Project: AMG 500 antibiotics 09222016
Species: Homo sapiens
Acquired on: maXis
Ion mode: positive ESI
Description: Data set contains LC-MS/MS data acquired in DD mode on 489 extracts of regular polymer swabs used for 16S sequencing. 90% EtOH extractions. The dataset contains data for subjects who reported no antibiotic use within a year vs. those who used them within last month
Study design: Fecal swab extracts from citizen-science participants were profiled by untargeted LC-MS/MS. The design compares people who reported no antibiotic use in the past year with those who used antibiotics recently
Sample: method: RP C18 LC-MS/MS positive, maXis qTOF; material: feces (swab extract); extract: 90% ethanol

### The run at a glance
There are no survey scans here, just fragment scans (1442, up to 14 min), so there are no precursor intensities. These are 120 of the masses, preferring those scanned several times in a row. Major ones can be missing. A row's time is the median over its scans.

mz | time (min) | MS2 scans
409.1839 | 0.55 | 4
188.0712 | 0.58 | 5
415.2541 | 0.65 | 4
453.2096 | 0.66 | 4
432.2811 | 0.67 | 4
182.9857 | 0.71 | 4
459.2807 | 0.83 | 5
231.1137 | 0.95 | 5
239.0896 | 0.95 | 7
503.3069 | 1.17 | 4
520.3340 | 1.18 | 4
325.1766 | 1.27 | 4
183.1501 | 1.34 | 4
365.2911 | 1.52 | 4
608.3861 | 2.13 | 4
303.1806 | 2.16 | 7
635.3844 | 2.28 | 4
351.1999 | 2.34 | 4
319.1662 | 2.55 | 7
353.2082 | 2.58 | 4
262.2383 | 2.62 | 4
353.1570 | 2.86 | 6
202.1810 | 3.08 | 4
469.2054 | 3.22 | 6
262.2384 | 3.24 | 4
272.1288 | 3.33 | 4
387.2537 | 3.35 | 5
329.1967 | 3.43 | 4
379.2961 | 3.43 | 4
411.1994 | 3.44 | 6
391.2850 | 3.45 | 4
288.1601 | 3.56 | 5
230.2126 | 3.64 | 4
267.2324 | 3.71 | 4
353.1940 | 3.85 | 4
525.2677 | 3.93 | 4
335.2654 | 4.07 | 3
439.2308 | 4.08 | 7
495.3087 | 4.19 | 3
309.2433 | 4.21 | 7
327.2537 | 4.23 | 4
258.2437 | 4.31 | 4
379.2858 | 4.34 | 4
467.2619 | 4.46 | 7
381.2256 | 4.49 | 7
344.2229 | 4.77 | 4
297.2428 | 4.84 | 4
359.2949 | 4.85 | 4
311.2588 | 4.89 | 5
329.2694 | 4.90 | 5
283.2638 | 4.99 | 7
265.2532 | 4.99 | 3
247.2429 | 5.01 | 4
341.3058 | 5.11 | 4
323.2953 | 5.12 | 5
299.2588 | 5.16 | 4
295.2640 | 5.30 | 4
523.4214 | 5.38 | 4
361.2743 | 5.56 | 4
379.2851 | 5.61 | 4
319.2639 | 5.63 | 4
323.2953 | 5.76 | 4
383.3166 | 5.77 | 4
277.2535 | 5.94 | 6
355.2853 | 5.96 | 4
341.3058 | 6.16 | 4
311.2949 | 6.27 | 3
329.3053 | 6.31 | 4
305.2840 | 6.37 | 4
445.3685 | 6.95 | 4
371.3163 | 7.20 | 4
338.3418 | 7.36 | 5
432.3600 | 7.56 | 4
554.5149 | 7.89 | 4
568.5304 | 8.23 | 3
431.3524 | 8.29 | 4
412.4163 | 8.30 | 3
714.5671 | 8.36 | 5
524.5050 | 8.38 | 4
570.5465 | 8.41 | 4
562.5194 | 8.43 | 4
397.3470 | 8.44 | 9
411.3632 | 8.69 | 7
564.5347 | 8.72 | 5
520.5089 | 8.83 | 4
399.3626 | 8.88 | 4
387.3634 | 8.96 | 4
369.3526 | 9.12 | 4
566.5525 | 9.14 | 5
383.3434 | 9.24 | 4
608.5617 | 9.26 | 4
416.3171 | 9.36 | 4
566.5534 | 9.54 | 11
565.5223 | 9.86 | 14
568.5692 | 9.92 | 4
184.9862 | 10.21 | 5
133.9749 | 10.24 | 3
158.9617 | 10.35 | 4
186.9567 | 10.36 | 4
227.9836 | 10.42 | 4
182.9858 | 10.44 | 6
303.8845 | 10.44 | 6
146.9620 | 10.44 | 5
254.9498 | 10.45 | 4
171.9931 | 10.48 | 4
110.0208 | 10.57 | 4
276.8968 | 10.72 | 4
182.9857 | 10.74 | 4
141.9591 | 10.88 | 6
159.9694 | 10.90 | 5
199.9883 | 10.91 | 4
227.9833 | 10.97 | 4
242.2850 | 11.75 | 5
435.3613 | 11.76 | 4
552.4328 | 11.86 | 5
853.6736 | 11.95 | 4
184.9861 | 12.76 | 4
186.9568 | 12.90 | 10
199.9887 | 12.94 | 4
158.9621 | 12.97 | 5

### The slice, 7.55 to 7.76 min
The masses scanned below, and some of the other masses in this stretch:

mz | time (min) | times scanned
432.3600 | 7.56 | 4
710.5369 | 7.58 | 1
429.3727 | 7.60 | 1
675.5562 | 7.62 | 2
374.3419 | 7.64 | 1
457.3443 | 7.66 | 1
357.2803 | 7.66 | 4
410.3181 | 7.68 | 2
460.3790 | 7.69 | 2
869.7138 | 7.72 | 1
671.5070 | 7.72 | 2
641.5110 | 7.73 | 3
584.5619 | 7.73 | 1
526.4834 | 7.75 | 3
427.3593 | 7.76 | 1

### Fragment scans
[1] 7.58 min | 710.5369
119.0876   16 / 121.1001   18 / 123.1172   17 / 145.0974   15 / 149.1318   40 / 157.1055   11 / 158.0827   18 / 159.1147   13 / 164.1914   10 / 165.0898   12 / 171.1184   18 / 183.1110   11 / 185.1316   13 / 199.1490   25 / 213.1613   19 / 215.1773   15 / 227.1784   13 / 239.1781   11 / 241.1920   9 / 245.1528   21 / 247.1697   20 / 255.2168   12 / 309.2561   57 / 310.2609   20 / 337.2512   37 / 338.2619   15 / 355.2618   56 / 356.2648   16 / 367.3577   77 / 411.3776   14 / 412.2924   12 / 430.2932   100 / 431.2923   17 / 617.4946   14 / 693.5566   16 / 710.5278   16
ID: The ion is C44H72NO6+. A better scan would help confirm this.

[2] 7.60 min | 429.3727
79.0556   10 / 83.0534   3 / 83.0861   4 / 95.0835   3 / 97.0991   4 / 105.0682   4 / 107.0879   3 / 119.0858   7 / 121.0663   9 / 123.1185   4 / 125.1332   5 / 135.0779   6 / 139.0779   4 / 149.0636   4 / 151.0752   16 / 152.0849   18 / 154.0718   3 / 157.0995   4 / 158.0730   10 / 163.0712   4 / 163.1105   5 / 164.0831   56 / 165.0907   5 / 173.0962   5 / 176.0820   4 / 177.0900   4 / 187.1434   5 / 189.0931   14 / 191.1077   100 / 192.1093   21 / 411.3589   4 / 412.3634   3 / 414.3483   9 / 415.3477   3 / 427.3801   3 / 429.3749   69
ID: Best ion formula, uncertain: C29H49O2+. A better scan would help confirm this.
Peaks:
- 119.0858: C9H11+
- 125.1332: C9H17+
- 151.0752: C9H11O2+
- 158.0730: C11H10O+•
- 164.0831: C10H12O2+•
- 165.0907: C10H13O2+
- 173.0962: C12H13O+
- 191.1077: C12H15O2+
- 429.3749: C29H49O2+ (precursor)

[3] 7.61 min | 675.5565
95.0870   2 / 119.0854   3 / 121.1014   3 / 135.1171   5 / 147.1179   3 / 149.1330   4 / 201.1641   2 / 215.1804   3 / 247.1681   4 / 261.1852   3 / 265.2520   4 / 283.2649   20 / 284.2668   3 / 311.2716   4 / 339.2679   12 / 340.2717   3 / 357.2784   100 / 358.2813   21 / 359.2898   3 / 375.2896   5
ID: C42H75O6+; most likely C42H74O6 as [M+H]+. No structure assigned. Likely class: Steroids and steroid derivatives.
Peaks:
- 135.1171: C10H15+
- 283.2649: C18H35O2+
- 339.2679: C24H35O+
- 357.2784: C24H37O2+
- 375.2896: C24H39O3+
Structure candidates for C42H74O6 [M+H]+, most likely first:
- CCCCCCC(O)CCCCCCCCCCC(=O)OC1CCC2(C)C(CCC3C2CC(O)C2(C)C(C(C)CCC(=O)O)CCC32)C1 (in silico): 0.08
- CCCCCCC(O)CCCCCCCCCCC(=O)OC1CCC2(C)C(C1)CC(O)C1C2CCC2(C)C(C(C)CCC(=O)O)CCC12 (in silico): 0.06
- not listed: 0.86

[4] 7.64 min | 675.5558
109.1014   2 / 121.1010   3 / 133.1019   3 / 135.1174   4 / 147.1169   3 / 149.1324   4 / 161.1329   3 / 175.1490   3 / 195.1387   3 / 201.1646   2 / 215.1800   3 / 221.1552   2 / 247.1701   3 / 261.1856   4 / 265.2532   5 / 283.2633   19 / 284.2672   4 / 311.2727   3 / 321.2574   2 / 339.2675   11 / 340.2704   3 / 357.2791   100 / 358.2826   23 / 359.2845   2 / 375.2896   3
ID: C42H75O6+; most likely C42H74O6 as [M+H]+. No structure assigned. Likely class: Steroids and steroid derivatives.
Peaks:
- 135.1174: C10H15+
- 265.2532: C18H33O+
- 283.2633: C18H35O2+
- 339.2675: C24H35O+
- 357.2791: C24H37O2+
Structure candidates for C42H74O6 [M+H]+, most likely first:
- CCCCCCC(O)CCCCCCCCCCC(=O)OC1CCC2(C)C(CCC3C2CC(O)C2(C)C(C(C)CCC(=O)O)CCC32)C1 (in silico): 0.08
- CCCCCCC(O)CCCCCCCCCCC(=O)OC1CCC2(C)C(C1)CC(O)C1C2CCC2(C)C(C(C)CCC(=O)O)CCC12 (in silico): 0.06
- not listed: 0.86

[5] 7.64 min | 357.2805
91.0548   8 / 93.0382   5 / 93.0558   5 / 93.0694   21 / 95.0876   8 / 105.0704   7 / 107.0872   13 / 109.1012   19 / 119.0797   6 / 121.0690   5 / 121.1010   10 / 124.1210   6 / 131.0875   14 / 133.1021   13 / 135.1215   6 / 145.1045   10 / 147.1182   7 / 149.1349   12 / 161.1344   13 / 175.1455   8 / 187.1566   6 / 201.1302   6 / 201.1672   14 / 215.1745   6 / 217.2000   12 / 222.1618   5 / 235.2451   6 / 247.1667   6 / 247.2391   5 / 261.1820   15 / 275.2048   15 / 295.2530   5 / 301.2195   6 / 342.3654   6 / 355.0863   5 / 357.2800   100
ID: Best ion formula, uncertain: C24H37O2+. May be an in-source fragment.

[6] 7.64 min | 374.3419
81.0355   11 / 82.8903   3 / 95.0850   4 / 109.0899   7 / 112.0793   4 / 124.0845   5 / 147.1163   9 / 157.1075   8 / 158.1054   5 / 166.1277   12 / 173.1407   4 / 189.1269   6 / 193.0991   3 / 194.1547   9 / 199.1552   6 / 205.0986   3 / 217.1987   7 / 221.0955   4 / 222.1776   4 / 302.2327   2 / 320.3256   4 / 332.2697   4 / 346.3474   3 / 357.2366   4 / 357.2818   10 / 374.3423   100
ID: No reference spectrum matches. Formula: undetermined. Mass differences fit CO to 346.3474. Fragments with one fitting formula: 95.0850 C7H11+.

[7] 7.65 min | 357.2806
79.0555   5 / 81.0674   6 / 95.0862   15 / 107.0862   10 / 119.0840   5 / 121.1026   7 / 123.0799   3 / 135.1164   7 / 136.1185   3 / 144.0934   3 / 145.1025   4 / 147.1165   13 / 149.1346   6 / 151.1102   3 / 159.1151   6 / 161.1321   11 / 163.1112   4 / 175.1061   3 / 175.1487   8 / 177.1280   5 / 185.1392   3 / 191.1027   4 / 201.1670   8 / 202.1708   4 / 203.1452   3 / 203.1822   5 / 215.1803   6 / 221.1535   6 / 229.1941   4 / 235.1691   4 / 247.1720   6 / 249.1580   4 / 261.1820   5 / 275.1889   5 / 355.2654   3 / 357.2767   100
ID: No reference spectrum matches. Ranked ion formulas (unconfirmed): C24H37O2+ 0.40. Fragments with one fitting formula: 147.1165 C11H15+, 145.1025 C11H13+, 135.1164 C10H15+, 107.0862 C8H11+, 95.0862 C7H11+, 79.0555 C6H7+.

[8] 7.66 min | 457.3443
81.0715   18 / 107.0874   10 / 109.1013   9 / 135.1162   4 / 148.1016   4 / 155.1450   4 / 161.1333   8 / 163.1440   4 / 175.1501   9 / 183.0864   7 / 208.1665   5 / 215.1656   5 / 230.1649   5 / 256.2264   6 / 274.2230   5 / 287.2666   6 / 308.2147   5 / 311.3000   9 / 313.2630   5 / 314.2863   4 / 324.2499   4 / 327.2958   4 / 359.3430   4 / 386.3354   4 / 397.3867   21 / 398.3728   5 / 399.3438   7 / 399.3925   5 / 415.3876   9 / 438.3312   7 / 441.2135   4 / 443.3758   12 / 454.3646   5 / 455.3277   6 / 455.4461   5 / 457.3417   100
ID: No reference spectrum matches. Formula: undetermined. Fragments with one fitting formula: 163.1440 C7H19N2O2+, 161.1333 C12H17+, 109.1013 C8H13+.

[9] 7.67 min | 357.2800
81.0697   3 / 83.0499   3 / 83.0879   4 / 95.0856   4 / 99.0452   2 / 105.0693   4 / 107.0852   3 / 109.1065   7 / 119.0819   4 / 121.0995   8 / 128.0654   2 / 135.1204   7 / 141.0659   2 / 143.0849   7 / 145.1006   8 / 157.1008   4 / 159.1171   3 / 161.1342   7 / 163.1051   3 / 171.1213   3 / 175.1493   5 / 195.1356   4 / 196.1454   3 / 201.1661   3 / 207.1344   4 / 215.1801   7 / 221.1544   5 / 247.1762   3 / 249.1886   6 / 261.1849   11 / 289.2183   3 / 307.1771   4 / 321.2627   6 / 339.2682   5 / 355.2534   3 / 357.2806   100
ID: The ion is C24H37O2+. May be an in-source fragment.

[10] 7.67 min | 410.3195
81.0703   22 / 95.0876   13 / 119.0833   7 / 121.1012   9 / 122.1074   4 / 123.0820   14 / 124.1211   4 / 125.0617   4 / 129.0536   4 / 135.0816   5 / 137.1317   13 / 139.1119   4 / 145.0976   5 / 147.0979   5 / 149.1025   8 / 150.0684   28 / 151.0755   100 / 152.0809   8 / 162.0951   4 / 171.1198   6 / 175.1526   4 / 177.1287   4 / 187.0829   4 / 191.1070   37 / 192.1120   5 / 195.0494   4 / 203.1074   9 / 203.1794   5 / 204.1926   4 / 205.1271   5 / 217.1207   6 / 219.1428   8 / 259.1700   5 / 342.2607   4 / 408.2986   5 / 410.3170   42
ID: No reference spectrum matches. Formula: undetermined. Fragments with one fitting formula: 121.1012 C9H13+, 81.0703 C6H9+.

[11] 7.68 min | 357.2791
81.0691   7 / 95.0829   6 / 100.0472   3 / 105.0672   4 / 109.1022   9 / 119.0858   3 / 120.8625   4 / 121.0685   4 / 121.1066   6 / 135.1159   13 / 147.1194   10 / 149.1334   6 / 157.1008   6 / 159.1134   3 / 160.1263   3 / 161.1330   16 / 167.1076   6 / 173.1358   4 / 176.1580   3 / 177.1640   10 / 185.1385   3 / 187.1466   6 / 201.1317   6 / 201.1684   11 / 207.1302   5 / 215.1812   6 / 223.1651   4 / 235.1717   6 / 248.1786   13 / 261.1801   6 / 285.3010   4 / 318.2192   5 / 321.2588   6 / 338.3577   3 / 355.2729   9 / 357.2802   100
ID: The ion is C24H37O2+.

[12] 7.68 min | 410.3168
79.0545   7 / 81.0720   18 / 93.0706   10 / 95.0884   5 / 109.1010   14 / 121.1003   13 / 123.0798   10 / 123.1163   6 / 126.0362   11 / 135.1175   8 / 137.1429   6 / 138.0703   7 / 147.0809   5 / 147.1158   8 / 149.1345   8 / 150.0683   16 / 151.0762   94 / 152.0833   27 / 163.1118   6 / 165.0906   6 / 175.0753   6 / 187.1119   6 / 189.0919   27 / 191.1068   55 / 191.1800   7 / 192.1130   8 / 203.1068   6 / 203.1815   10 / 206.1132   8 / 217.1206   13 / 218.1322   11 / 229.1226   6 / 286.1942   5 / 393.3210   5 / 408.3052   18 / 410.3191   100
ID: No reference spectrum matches. Formula: undetermined. Fragments with one fitting formula: 135.1175 C10H15+, 109.1010 C8H13+, 93.0706 C7H9+, 79.0545 C6H7+.

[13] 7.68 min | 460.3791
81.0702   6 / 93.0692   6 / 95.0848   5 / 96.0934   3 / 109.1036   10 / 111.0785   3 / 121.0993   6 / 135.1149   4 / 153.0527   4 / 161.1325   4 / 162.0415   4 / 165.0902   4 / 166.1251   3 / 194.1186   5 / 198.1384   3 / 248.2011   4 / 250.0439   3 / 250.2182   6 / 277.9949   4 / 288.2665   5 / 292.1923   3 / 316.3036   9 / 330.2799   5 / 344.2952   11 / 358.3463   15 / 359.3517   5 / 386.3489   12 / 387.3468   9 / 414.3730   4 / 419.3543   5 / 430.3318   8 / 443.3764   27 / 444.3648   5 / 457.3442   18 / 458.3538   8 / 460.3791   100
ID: Best ion formula, uncertain: C29H50NO3+.

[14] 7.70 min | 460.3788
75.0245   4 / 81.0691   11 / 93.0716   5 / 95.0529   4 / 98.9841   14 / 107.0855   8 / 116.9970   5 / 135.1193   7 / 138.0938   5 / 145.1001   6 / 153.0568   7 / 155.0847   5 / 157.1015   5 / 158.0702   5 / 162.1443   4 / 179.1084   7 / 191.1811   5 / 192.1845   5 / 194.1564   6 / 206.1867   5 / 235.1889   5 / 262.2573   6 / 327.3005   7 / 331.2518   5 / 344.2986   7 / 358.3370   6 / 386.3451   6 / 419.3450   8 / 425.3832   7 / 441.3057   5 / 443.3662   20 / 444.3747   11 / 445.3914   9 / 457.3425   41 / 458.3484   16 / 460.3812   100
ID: Best ion formula, uncertain: C29H50NO3+. A better scan would help confirm this.

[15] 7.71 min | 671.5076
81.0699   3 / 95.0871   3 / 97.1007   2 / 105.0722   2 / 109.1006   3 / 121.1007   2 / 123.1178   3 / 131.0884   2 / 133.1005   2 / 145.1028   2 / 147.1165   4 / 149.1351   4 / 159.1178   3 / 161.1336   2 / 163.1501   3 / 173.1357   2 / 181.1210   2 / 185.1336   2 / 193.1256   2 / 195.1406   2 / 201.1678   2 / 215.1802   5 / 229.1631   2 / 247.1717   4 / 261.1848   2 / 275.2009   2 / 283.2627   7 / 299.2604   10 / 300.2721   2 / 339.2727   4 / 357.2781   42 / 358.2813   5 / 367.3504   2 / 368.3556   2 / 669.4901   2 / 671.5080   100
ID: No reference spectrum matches. Formula: undetermined. Fragments with one fitting formula: 161.1336 C12H17+, 159.1178 C12H15+, 147.1165 C11H15+, 123.1178 C9H15+, 81.0699 C6H9+.

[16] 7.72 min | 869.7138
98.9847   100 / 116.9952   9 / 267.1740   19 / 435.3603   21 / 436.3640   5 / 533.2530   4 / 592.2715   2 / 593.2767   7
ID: C48H103O8P2+; most likely C24H51O4P as [2M+H]+. No structure assigned. This ion alone may not settle the call.
Peaks:
- 98.9847: H4O4P+
- 435.3603: C24H52O4P+

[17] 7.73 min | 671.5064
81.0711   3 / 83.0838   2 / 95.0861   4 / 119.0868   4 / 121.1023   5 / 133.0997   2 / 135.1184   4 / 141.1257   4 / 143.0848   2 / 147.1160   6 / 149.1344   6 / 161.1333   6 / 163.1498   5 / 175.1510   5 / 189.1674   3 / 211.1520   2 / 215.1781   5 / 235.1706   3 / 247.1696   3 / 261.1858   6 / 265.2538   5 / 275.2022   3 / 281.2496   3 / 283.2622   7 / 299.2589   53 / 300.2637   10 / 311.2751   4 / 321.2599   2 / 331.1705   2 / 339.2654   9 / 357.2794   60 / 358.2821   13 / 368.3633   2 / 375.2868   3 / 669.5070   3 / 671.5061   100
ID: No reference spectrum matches. Formula: undetermined. Fragments with one fitting formula: 161.1333 C12H17+, 121.1023 C9H13+, 119.0868 C9H11+, 95.0861 C7H11+.

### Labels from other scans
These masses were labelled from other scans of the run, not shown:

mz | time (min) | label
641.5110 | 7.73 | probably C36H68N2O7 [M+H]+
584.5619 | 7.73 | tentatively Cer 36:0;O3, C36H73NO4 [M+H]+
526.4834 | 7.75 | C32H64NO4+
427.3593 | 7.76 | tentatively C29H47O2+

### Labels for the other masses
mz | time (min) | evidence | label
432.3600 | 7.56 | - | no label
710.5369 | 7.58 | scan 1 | probably C44H72NO6+
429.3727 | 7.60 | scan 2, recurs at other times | tentatively C29H49O2+ (perhaps background, or a peak's tail)
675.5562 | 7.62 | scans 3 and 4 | probably C42H74O6 [M+H]+
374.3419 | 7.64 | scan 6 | no label
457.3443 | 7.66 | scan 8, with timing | probably [M+Na]+ of the molecule that gives 869.7138 (C24H51O4P)
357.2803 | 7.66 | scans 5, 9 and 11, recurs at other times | tentatively C24H37O2+ (perhaps background, or a peak's tail)
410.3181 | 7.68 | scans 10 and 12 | no label
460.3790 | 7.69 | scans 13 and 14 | tentatively C29H50NO3+
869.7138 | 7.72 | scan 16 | probably C24H51O4P [2M+H]+
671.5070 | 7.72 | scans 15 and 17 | no label

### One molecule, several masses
- At 7.72 min, 2 masses probably come from one molecule, C24H51O4P: 869.7138 [2M+H]+ and 457.3443 [M+Na]+.